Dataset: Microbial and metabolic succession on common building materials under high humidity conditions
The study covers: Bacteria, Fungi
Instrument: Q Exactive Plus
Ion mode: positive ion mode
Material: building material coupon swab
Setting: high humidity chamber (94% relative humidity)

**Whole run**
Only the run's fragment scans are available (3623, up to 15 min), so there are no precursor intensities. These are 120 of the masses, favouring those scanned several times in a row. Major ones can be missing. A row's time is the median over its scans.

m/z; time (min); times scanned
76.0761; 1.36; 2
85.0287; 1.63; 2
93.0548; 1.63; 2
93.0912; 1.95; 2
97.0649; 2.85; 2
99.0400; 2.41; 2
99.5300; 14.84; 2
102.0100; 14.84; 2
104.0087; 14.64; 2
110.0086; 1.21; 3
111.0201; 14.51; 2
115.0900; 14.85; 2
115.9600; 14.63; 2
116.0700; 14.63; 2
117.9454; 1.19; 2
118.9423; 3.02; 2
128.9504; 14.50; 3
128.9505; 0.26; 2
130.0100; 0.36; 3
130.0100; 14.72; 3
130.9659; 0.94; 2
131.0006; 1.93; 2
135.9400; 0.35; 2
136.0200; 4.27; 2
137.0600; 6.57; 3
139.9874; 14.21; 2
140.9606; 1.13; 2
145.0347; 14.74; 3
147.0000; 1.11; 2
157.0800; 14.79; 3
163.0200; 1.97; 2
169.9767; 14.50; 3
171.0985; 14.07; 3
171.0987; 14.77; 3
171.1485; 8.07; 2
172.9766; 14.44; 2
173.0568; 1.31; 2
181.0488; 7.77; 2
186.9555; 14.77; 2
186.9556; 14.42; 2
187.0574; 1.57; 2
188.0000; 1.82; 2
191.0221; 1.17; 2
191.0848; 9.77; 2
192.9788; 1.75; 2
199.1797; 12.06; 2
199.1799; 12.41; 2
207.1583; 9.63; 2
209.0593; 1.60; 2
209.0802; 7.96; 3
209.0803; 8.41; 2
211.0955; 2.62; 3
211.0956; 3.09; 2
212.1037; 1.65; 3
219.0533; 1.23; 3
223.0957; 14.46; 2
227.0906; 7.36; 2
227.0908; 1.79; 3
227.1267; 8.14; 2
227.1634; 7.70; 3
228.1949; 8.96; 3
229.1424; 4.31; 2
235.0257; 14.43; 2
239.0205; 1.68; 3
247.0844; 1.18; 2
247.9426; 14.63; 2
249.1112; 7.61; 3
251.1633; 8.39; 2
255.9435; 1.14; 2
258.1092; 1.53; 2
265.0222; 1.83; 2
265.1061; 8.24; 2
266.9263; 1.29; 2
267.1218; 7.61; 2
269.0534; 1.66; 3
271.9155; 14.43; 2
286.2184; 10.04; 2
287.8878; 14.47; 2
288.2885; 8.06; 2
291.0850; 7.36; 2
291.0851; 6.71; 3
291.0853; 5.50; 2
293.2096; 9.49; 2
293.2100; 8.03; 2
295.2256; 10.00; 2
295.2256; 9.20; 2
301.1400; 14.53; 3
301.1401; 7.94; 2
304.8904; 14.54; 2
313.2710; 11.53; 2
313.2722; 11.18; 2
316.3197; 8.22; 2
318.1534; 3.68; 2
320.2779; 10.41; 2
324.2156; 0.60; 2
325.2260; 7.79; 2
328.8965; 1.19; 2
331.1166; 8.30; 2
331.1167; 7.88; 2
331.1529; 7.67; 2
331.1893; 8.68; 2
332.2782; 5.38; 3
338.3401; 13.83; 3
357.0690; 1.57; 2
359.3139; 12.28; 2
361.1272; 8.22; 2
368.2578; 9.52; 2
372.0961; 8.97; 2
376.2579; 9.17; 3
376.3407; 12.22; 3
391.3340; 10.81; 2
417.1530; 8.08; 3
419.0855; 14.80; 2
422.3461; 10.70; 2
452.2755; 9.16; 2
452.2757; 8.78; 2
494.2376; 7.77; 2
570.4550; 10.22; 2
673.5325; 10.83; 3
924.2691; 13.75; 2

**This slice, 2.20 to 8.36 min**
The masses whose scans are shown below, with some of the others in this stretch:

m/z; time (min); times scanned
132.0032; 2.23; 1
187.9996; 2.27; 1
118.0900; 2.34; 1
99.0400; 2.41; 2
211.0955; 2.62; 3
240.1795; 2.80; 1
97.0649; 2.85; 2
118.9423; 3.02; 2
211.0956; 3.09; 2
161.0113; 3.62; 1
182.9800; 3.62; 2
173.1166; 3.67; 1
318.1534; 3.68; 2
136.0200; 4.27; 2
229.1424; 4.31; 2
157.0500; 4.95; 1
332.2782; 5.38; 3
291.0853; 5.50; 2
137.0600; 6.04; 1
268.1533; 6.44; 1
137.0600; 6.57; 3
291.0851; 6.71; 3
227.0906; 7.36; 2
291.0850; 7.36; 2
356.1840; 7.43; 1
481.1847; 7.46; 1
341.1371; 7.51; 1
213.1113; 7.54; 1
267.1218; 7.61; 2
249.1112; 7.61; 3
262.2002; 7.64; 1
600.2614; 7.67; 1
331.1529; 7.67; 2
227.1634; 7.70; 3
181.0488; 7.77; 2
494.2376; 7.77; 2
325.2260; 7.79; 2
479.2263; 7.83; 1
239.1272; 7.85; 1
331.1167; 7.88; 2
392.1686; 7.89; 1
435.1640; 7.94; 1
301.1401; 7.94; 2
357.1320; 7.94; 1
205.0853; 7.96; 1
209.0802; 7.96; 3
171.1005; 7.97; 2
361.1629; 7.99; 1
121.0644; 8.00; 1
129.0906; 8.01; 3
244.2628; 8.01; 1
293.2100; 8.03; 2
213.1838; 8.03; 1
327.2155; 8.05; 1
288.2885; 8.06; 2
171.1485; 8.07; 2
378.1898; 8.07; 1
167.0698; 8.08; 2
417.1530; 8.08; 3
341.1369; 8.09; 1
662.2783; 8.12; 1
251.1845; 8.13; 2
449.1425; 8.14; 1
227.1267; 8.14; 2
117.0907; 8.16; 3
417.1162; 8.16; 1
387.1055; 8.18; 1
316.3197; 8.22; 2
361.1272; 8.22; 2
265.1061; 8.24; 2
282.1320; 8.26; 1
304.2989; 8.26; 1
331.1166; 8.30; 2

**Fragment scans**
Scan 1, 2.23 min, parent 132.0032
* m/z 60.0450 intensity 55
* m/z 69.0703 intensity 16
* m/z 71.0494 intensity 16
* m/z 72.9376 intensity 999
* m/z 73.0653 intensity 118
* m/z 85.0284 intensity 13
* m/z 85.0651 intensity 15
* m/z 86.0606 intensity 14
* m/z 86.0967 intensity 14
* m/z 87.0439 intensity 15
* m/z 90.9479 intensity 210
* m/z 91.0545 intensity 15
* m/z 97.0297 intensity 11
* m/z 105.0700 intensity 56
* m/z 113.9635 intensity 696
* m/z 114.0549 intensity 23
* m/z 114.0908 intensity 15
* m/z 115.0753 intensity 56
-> Not annotated.

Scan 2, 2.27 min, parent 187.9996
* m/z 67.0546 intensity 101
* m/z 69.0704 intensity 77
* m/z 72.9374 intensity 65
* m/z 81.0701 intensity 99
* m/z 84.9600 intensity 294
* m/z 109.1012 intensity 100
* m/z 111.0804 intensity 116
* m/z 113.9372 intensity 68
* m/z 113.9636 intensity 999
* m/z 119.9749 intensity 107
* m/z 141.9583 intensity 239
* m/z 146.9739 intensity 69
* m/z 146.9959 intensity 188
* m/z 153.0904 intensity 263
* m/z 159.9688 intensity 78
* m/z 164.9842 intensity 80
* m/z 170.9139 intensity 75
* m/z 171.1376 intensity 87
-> Likely inorganic or metal-containing ion.

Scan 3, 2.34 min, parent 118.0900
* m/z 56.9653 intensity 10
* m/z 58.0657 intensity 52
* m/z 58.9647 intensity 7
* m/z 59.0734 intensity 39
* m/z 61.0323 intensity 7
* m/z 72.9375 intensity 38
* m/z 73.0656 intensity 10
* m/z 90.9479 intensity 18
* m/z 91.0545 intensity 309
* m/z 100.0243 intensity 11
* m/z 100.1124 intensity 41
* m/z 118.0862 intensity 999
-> Unknown.

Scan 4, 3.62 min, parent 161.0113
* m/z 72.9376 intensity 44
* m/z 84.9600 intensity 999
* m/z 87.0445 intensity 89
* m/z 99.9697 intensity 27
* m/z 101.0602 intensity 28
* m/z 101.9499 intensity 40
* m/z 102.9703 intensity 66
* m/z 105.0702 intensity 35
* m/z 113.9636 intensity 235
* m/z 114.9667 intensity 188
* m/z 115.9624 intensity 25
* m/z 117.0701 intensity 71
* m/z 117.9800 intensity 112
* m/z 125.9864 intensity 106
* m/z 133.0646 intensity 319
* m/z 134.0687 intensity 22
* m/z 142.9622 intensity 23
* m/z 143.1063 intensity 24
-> Likely inorganic or metal-containing ion.

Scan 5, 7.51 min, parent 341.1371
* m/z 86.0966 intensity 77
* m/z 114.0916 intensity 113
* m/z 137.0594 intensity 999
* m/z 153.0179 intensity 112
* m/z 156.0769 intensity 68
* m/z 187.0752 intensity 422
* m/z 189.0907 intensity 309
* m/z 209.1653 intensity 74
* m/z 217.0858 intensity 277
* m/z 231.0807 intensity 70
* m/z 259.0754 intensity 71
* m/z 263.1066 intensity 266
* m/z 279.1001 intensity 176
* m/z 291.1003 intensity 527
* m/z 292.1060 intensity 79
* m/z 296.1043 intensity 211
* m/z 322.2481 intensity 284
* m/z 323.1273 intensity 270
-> [M+H-H2O]+ of C20H22O6; best candidate, uncertain: pinoresinol, COc1cc(C2OCC3C(c4ccc(O)c(OC)c4)OCC23)ccc1O.
Assigned peaks:
  137.0594 = C8H9O2+
  153.0179 = C7H5O4+
  187.0752 = C12H11O2+
  189.0907 = C12H13O2+
  217.0858 = C13H13O3+
  231.0807 = C17H11O+
  259.0754 = C18H11O2+
  263.1066 = C18H15O2+
  279.1001 = C18H15O3+
  291.1003 = C19H15O3+
  296.1043 = C18H16O4+•
  323.1273 = C20H19O4+
Structure candidates for C20H22O6 [M+H-H2O]+, most likely first:
  pinoresinol, COc1cc(C2OCC3C(c4ccc(O)c(OC)c4)OCC23)ccc1O 68%
  COc1cc(C2c3cc(O)c(OC)cc3CC3C(O)OCC23)ccc1O 8%
  COc1cc(C2c3cc(O)c(OC)cc3C(O)C3COCC23)ccc1O 7%
  something else 17%

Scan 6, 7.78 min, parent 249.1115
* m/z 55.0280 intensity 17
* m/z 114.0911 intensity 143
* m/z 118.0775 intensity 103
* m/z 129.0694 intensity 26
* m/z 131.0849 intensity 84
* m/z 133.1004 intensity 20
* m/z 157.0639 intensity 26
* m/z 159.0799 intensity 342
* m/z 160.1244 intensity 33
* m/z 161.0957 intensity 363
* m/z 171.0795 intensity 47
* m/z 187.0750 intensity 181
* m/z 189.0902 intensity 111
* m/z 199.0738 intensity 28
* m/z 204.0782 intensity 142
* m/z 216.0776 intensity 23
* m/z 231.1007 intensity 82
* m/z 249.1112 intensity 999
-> The ion is C14H17O4+.
Assigned peaks:
  118.0775 = C9H10+•
  129.0694 = C10H9+
  131.0849 = C10H11+
  133.1004 = C10H13+
  157.0639 = C11H9O+
  159.0799 = C11H11O+
  161.0957 = C11H13O+
  171.0795 = C12H11O+
  187.0750 = C12H11O2+
  189.0902 = C12H13O2+
  204.0782 = C12H12O3+•
  231.1007 = C14H15O3+
  249.1112 = precursor

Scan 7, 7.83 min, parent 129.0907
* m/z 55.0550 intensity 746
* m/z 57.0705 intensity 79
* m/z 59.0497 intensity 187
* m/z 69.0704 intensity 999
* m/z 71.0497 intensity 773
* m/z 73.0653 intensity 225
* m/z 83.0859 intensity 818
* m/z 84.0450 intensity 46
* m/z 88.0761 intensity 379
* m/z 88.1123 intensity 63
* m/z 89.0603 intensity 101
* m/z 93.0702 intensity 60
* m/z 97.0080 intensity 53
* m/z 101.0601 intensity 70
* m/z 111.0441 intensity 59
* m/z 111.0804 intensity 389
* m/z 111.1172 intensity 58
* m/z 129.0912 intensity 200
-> Ion C7H13O2+, likely [M+H]+ of C7H12O2; structure open.
Assigned peaks:
  55.0550 = C4H7+
  57.0705 = C4H9+
  59.0497 = C3H7O+
  69.0704 = C5H9+
  71.0497 = C4H7O+
  73.0653 = C4H9O+
  83.0859 = C6H11+
  93.0702 = C7H9+
  101.0601 = C5H9O2+
  111.0804 = C7H11O+
  129.0912 = precursor

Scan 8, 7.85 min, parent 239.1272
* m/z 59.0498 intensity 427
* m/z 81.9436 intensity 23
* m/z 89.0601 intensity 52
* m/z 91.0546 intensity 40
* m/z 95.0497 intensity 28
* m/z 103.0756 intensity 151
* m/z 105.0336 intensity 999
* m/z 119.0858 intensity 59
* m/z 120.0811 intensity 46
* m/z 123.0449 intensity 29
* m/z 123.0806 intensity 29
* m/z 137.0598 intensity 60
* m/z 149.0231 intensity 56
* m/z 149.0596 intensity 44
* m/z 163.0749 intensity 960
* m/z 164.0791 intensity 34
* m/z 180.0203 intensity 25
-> Ion C13H19O4+, likely [M+H]+ of C13H18O4; structure open.
Assigned peaks:
  59.0498 = C3H7O+
  89.0601 = C4H9O2+
  91.0546 = C7H7+
  103.0756 = C5H11O2+
  105.0336 = C7H5O+
  119.0858 = C9H11+
  137.0598 = C8H9O2+
  149.0596 = C9H9O2+
  163.0749 = C10H11O2+
Structure candidates for C13H18O4 [M+H]+, most likely first:
  2-[2-(2-methoxyethoxy)ethoxy]-1-phenylethanone, COCCOCCOCC(=O)c1ccccc1 14%
  1-(2-hydroxypropoxy)propan-2-yl benzoate, CC(O)COCC(C)OC(=O)c1ccccc1 9%
  something else 77%

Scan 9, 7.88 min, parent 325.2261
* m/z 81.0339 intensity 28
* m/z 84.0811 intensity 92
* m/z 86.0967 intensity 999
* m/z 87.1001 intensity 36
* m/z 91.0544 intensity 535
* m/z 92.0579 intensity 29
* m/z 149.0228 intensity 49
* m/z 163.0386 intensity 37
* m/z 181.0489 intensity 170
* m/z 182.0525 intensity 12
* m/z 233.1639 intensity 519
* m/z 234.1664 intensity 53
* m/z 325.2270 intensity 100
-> The ion is C21H29N2O+. Likely class: Carboxylic acids and derivatives.
Assigned peaks:
  84.0811 = C5H10N+
  86.0967 = C5H12N+
  91.0544 = C7H7+
  233.1639 = C14H21N2O+
  325.2270 = precursor

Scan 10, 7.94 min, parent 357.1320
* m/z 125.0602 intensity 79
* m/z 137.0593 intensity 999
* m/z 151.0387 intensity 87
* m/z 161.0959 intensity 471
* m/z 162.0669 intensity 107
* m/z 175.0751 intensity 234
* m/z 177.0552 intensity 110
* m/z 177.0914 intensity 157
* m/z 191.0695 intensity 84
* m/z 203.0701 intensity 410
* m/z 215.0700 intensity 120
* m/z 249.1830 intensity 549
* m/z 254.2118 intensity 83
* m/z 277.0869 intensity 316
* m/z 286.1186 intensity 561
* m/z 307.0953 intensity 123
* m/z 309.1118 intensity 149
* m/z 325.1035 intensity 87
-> The ion is C20H21O6+.
Assigned peaks:
  125.0602 = C7H9O2+
  137.0593 = C8H9O2+
  151.0387 = C8H7O3+
  161.0959 = C11H13O+
  162.0669 = C10H10O2+•
  175.0751 = C11H11O2+
  177.0552 = C10H9O3+
  177.0914 = C11H13O2+
  191.0695 = C11H11O3+
  203.0701 = C12H11O3+
  215.0700 = C13H11O3+
  277.0869 = C18H13O3+
  286.1186 = C17H18O4+•
  307.0953 = C19H15O4+
  309.1118 = C19H17O4+

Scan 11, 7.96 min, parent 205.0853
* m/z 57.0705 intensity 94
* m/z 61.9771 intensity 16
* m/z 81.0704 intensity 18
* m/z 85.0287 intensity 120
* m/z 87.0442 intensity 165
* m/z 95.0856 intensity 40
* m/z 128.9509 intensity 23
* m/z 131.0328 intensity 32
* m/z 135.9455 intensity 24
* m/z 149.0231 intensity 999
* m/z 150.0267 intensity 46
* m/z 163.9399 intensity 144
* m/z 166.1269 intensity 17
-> The ion is C12H13O3+.
Assigned peaks:
  57.0705 = C4H9+
  85.0287 = C4H5O2+
  87.0442 = C4H7O2+
  149.0231 = C8H5O3+

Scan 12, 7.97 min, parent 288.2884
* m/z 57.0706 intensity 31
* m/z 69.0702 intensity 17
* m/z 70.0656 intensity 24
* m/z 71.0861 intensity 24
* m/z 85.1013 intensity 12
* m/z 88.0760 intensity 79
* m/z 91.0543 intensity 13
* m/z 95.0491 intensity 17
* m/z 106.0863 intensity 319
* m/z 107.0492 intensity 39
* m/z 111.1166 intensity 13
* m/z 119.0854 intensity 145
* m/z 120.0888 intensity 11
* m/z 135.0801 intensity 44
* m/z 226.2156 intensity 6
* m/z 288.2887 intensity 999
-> The ion is C17H38NO2+.
Assigned peaks:
  57.0706 = C4H9+
  69.0702 = C5H9+
  70.0656 = C4H8N+
  71.0861 = C5H11+
  88.0760 = C4H10NO+
  106.0863 = C4H12NO2+
  111.1166 = C8H15+
  288.2887 = precursor

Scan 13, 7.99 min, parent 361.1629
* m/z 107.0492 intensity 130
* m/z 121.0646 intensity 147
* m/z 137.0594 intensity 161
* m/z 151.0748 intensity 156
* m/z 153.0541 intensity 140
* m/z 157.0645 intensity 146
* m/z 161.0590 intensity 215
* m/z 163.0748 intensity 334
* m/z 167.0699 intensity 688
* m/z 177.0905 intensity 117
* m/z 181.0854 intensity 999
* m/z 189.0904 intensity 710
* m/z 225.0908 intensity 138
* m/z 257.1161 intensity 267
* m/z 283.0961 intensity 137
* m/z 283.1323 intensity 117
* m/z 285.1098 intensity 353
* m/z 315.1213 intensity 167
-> The ion is C20H25O6+.
Assigned peaks:
  107.0492 = C7H7O+
  121.0646 = C8H9O+
  137.0594 = C8H9O2+
  151.0748 = C9H11O2+
  153.0541 = C8H9O3+
  157.0645 = C11H9O+
  161.0590 = C10H9O2+
  163.0748 = C10H11O2+
  167.0699 = C9H11O3+
  177.0905 = C11H13O2+
  181.0854 = C10H13O3+
  189.0904 = C12H13O2+
  225.0908 = C15H13O2+
  257.1161 = C16H17O3+
  283.0961 = C17H15O4+
  283.1323 = C18H19O3+
  315.1213 = C18H19O5+

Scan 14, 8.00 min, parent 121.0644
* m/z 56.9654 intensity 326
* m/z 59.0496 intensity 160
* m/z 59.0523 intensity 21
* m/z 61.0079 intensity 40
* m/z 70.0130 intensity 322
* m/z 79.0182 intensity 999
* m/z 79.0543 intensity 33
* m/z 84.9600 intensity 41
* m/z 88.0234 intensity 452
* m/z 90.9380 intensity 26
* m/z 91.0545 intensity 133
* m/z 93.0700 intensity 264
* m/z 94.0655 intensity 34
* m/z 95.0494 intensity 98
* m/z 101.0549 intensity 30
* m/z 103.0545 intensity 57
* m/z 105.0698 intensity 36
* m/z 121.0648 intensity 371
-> The ion is C8H9O+.
Assigned peaks:
  79.0182 = C5H3O+
  91.0545 = C7H7+
  93.0700 = C7H9+
  95.0494 = C6H7O+
  103.0545 = C8H7+
  121.0648 = precursor

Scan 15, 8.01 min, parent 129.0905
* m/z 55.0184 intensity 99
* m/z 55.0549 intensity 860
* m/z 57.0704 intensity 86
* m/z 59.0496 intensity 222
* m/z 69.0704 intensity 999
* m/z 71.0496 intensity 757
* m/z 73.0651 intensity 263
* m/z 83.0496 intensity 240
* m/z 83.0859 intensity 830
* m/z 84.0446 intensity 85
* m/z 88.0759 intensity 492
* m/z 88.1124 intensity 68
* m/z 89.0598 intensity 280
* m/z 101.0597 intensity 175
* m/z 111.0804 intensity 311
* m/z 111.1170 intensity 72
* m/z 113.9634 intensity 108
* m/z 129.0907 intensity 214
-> Ion C7H13O2+, likely [M+H]+ of C7H12O2; structure open.
Assigned peaks:
  55.0184 = C3H3O+
  55.0549 = C4H7+
  57.0704 = C4H9+
  59.0496 = C3H7O+
  69.0704 = C5H9+
  71.0496 = C4H7O+
  73.0651 = C4H9O+
  83.0496 = C5H7O+
  83.0859 = C6H11+
  101.0597 = C5H9O2+
  111.0804 = C7H11O+
  129.0907 = precursor

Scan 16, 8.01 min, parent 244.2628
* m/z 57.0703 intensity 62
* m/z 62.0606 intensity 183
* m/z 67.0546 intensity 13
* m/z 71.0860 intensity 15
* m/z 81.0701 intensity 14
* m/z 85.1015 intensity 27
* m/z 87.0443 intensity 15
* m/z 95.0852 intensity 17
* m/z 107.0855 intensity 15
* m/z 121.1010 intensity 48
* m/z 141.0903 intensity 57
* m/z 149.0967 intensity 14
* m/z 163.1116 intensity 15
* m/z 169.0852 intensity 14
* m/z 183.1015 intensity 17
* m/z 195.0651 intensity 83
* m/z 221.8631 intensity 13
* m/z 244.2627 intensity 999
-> The ion is C15H34NO+.
Assigned peaks:
  57.0703 = C4H9+
  62.0606 = C2H8NO+
  67.0546 = C5H7+
  71.0860 = C5H11+
  81.0701 = C6H9+
  85.1015 = C6H13+
  95.0852 = C7H11+
  244.2627 = precursor
Structure candidates for C15H33NO [M+H]+, most likely first:
  2-(tridecan-2-ylamino)ethanol, CCCCCCCCCCCC(C)NCCO 11%
  something else 89%

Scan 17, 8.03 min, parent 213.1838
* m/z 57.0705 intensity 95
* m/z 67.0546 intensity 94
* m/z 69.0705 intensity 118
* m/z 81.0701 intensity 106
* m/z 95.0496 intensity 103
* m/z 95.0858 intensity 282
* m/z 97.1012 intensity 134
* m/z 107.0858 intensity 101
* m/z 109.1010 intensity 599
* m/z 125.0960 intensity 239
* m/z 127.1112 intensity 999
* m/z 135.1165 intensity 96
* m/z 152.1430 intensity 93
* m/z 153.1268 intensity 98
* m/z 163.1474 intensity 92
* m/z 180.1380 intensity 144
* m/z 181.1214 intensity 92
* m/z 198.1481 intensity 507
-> Ion C13H25O2+, likely [M+H]+ of C13H24O2; structure open.
Assigned peaks:
  57.0705 = C4H9+
  67.0546 = C5H7+
  69.0705 = C5H9+
  81.0701 = C6H9+
  95.0496 = C6H7O+
  95.0858 = C7H11+
  97.1012 = C7H13+
  107.0858 = C8H11+
  109.1010 = C8H13+
  125.0960 = C8H13O+
  127.1112 = C8H15O+
  135.1165 = C10H15+
  153.1268 = C10H17O+
  163.1474 = C12H19+

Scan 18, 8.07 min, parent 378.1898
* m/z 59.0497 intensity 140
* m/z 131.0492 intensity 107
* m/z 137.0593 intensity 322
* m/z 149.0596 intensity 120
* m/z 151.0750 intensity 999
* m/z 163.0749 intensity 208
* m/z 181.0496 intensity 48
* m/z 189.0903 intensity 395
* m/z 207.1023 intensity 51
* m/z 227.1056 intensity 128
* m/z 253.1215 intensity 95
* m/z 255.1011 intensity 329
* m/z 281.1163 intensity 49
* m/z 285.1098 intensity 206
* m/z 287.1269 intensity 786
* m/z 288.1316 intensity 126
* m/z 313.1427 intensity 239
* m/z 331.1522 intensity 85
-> [M+NH4]+ of C20H24O6; a weak lead is Dihydrodehydrodiconiferyl alcohol, COc1cc(C2Oc3c(OC)cc(CCCO)cc3C2CO)ccc1O or something close to it.
Assigned peaks:
  59.0497 = C3H7O+
  131.0492 = C9H7O+
  137.0593 = C8H9O2+
  149.0596 = C9H9O2+
  151.0750 = C9H11O2+
  163.0749 = C10H11O2+
  181.0496 = C9H9O4+
  189.0903 = C12H13O2+
  207.1023 = C12H15O3+
  227.1056 = C15H15O2+
  253.1215 = C17H17O2+
  281.1163 = C18H17O3+
  287.1269 = C17H19O4+
  313.1427 = C19H21O4+
  331.1522 = C19H23O5+
Structure candidates for C20H24O6 [M+NH4]+, most likely first:
  Dihydrodehydrodiconiferyl alcohol, COc1cc(C2Oc3c(OC)cc(CCCO)cc3C2CO)ccc1O 35%
  COc1cc(C2Oc3c(OC)cc(C(O)C(C)O)cc3C2C)ccc1O 6%
  something else 59%

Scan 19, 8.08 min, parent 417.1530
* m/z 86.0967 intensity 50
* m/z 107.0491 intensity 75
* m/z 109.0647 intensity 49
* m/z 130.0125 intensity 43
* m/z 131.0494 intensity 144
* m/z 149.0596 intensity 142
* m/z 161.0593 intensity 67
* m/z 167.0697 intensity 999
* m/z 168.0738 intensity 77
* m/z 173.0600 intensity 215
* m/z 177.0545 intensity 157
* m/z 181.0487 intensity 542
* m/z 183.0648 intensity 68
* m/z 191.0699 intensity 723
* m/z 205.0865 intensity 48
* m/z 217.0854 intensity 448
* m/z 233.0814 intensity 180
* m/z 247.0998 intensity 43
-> The ion is C22H25O8+. Likely class: Furanoid lignans.
Assigned peaks:
  107.0491 = C7H7O+
  109.0647 = C7H9O+
  131.0494 = C9H7O+
  149.0596 = C9H9O2+
  161.0593 = C10H9O2+
  167.0697 = C9H11O3+
  173.0600 = C11H9O2+
  177.0545 = C10H9O3+
  181.0487 = C9H9O4+
  183.0648 = C9H11O4+
  191.0699 = C11H11O3+
  205.0865 = C12H13O3+
  217.0854 = C13H13O3+
  233.0814 = C13H13O4+

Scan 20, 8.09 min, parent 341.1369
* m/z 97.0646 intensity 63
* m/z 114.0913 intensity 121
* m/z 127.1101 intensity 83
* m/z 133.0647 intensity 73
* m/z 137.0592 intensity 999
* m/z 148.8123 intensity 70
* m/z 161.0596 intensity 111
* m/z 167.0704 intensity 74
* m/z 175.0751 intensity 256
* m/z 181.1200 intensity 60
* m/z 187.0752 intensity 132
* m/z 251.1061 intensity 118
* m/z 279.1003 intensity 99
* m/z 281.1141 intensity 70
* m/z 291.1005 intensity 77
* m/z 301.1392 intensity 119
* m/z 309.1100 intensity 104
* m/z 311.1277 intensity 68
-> The ion is C20H21O5+.
Assigned peaks:
  97.0646 = C6H9O+
  133.0647 = C9H9O+
  137.0592 = C8H9O2+
  161.0596 = C10H9O2+
  167.0704 = C9H11O3+
  175.0751 = C11H11O2+
  187.0752 = C12H11O2+
  251.1061 = C17H15O2+
  279.1003 = C18H15O3+
  291.1005 = C19H15O3+
  309.1100 = C19H17O4+
  311.1277 = C19H19O4+

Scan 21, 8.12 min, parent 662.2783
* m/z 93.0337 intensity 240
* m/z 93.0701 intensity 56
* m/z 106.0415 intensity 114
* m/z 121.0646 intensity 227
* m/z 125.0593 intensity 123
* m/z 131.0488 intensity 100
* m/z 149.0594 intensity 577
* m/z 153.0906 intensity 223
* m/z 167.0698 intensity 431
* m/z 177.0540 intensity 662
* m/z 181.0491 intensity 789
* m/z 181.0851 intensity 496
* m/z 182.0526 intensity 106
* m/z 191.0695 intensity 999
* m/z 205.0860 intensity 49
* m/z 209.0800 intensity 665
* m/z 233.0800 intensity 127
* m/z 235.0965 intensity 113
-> Ion C33H44NO13+, likely [M+NH4]+ of C33H40O13; structure open.
Assigned peaks:
  93.0337 = C6H5O+
  93.0701 = C7H9+
  106.0415 = C7H6O+•
  121.0646 = C8H9O+
  125.0593 = C7H9O2+
  131.0488 = C9H7O+
  149.0594 = C9H9O2+
  153.0906 = C9H13O2+
  167.0698 = C9H11O3+
  177.0540 = C10H9O3+
  181.0491 = C9H9O4+
  181.0851 = C10H13O3+
  191.0695 = C11H11O3+
  205.0860 = C12H13O3+
  209.0800 = C11H13O4+
  233.0800 = C13H13O4+
  235.0965 = C13H15O4+

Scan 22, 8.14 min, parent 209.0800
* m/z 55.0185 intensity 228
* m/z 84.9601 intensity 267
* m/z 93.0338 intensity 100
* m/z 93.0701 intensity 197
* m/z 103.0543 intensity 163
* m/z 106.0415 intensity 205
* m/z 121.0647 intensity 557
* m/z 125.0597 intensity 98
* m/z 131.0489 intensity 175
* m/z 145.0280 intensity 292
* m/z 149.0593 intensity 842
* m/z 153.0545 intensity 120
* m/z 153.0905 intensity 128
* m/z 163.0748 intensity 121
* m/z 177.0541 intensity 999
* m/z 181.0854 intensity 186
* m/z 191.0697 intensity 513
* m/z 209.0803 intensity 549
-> Formula C11H12O4, ion [M+H]+. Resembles Sinapaldehyde (O(C)c1cc(C=CC=O)cc(OC)c1O) but not peak for peak; possibly an isomer. Compound class: Benzenoids > Phenols.
Assigned peaks:
  55.0185 = C3H3O+
  93.0701 = C7H9+
  103.0543 = C8H7+
  121.0647 = C8H9O+
  131.0489 = C9H7O+
  145.0280 = C9H5O2+
  149.0593 = C9H9O2+
  153.0545 = C8H9O3+
  177.0541 = C10H9O3+
  191.0697 = C11H11O3+
  209.0803 = precursor

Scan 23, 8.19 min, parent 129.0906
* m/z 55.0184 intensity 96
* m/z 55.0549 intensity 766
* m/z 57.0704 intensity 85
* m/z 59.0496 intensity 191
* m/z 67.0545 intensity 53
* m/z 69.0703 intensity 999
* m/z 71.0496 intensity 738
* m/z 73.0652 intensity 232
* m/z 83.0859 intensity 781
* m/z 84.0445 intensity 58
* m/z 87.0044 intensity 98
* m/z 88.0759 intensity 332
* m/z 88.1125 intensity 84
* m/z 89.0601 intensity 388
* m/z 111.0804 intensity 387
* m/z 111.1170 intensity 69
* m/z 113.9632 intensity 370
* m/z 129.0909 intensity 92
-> Ion C7H13O2+, likely [M+H]+ of C7H12O2; structure open.
Assigned peaks:
  55.0184 = C3H3O+
  55.0549 = C4H7+
  57.0704 = C4H9+
  59.0496 = C3H7O+
  67.0545 = C5H7+
  69.0703 = C5H9+
  71.0496 = C4H7O+
  73.0652 = C4H9O+
  83.0859 = C6H11+
  111.0804 = C7H11O+
  129.0909 = precursor

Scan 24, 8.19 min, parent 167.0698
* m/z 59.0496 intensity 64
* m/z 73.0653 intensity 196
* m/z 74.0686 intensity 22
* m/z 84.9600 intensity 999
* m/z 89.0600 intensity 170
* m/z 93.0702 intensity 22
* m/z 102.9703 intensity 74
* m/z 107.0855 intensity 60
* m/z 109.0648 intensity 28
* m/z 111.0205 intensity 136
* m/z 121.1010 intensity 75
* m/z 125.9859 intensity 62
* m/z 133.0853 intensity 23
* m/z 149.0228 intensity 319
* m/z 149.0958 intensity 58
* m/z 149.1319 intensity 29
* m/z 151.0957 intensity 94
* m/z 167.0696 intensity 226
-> Ion C9H11O3+, likely [M+H]+ of C9H10O3; structure open. Much of the strong signal is not assigned to this ion.

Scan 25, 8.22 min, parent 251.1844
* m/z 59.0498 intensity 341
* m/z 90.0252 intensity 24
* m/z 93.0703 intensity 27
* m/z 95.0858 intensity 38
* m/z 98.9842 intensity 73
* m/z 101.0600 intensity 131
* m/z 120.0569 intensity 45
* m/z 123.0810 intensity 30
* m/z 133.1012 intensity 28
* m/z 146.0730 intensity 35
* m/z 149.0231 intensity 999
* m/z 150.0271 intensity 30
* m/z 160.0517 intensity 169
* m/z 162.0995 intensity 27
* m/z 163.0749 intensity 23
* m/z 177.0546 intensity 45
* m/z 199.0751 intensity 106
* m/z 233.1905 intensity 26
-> Best ion formula, uncertain: C12H27O5+. The call may need more than this one scan. Much of the strong signal is not assigned to this ion.

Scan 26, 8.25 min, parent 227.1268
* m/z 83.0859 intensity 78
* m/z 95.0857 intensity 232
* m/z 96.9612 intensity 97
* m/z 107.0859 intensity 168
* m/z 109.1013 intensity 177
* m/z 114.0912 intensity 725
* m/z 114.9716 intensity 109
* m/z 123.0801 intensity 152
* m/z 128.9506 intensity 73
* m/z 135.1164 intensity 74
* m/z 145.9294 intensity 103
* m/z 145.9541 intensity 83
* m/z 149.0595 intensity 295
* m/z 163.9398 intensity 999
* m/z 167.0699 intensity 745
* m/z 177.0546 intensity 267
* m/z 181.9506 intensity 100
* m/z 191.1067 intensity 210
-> Ion C12H19O4+, likely [M+H]+ of C12H18O4; structure open. Much of the strong signal is not assigned to this ion.

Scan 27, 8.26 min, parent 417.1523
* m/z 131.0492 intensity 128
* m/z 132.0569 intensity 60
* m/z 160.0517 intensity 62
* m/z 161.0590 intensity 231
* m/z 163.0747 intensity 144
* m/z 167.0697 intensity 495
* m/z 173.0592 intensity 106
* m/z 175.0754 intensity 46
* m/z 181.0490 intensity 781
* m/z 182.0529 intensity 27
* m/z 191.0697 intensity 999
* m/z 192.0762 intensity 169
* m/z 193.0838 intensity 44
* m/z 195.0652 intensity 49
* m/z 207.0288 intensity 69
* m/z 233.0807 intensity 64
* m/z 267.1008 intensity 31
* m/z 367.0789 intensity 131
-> Best ion formula, uncertain: C22H25O8+.
Assigned peaks:
  131.0492 = C9H7O+
  161.0590 = C10H9O2+
  163.0747 = C10H11O2+
  167.0697 = C9H11O3+
  173.0592 = C11H9O2+
  175.0754 = C11H11O2+
  181.0490 = C9H9O4+
  191.0697 = C11H11O3+
  195.0652 = C10H11O4+
  207.0288 = C10H7O5+
  233.0807 = C13H13O4+

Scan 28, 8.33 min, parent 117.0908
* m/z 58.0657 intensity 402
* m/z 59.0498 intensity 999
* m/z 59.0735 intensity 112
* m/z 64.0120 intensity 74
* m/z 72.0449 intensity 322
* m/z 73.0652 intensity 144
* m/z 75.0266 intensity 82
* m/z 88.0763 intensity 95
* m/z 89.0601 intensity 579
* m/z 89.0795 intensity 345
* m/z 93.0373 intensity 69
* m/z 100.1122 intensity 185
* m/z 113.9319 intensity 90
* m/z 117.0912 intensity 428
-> Best ion formula, uncertain: C6H13O2+.
Assigned peaks:
  59.0498 = C3H7O+
  73.0652 = C4H9O+
  89.0601 = C4H9O2+
  117.0912 = precursor

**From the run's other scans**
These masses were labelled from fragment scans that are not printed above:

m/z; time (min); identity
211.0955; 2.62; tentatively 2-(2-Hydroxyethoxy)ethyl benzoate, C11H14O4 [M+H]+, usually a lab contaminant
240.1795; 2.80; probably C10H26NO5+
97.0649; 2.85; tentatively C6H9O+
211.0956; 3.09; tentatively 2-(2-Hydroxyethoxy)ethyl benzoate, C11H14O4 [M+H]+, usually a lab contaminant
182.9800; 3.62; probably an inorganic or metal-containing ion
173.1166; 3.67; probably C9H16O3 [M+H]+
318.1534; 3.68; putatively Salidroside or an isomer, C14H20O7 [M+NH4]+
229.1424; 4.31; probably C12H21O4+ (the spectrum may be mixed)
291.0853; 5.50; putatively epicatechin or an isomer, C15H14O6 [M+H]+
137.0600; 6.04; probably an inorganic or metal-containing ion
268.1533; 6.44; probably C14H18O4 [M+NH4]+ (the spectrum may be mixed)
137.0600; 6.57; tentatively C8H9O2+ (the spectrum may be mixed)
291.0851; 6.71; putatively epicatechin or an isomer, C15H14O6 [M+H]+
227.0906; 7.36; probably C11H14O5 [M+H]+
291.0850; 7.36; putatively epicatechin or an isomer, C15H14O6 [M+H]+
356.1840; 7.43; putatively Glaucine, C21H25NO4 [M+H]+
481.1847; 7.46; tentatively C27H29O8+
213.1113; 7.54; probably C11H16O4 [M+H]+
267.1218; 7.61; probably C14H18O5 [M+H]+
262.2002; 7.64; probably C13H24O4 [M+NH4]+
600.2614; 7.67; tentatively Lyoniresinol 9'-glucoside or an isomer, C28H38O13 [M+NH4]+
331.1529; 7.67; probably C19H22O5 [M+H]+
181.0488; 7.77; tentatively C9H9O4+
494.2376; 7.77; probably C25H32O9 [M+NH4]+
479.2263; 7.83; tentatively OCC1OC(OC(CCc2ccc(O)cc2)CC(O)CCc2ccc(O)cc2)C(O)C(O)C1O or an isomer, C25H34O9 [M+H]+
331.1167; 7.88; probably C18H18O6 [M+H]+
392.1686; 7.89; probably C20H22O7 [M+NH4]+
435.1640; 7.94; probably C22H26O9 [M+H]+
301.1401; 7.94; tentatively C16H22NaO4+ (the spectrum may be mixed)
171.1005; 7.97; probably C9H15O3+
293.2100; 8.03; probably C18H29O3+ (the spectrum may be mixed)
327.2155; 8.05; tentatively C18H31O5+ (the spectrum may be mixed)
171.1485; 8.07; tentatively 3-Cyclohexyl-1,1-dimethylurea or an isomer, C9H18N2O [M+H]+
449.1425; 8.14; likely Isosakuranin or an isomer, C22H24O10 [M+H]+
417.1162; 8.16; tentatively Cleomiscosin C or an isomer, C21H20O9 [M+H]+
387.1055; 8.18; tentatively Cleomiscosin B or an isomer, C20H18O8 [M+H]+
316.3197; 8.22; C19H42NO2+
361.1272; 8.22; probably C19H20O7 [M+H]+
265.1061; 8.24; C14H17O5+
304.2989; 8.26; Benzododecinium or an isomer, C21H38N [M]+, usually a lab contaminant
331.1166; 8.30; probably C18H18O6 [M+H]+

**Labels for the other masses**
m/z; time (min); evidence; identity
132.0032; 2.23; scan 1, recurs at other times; unknown (perhaps background, or a peak's tail)
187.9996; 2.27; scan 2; probably an inorganic or metal-containing ion
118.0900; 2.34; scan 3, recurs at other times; unknown (perhaps background, or a peak's tail)
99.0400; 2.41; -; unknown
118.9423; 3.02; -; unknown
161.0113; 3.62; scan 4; probably an inorganic or metal-containing ion
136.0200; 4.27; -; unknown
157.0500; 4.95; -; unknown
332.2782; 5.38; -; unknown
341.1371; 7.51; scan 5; tentatively pinoresinol, C20H22O6 [M+H-H2O]+
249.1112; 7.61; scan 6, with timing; probably [M+H-H2O]+ of the molecule that gives 267.1218 (C14H18O5)
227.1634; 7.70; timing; probably [M+H-H2O]+ of the molecule that gives 262.2002 (C13H24O4)
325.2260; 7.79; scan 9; C21H29N2O+
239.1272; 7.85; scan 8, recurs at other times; probably C13H18O4 [M+H]+ (perhaps background, or a peak's tail)
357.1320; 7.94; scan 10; C20H21O6+
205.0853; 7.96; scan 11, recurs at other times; C12H13O3+ (perhaps background, or a peak's tail)
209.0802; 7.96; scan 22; tentatively Sinapaldehyde or an isomer, C11H12O4 [M+H]+
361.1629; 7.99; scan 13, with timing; probably [M+H]+ of the molecule that gives 378.1898 (tentatively Dihydrodehydrodiconiferyl alcohol or an isomer)
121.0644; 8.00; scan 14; C8H9O+
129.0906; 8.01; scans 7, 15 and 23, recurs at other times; probably C7H12O2 [M+H]+ (perhaps background, or a peak's tail)
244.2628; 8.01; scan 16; C15H34NO+
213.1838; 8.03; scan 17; probably C13H24O2 [M+H]+
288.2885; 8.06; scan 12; C17H38NO2+
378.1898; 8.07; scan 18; tentatively Dihydrodehydrodiconiferyl alcohol or an isomer, C20H24O6 [M+NH4]+
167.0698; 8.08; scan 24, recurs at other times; probably C9H10O3 [M+H]+ (the spectrum may be mixed) (perhaps background, or a peak's tail)
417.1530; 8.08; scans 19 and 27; C22H25O8+
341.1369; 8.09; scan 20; C20H21O5+
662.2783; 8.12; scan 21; probably C33H40O13 [M+NH4]+
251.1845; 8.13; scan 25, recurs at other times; tentatively C12H27O5+ (the spectrum may be mixed) (perhaps background, or a peak's tail)
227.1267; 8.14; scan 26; probably C12H18O4 [M+H]+ (the spectrum may be mixed)
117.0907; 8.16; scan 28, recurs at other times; tentatively C6H13O2+ (perhaps background, or a peak's tail)
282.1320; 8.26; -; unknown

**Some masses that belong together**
- At 7.61 min, 2 masses probably come from one molecule, C14H18O5: 267.1218 [M+H]+ and 249.1112 [M+H-H2O]+.
- At 7.64 min, 2 masses probably come from one molecule, C13H24O4: 262.2002 [M+NH4]+ and 227.1634 [M+H-H2O]+.
- At 8.07 min, 2 masses probably come from one molecule, tentatively Dihydrodehydrodiconiferyl alcohol or an isomer (C20H24O6): 378.1898 [M+NH4]+ and 361.1629 [M+H]+.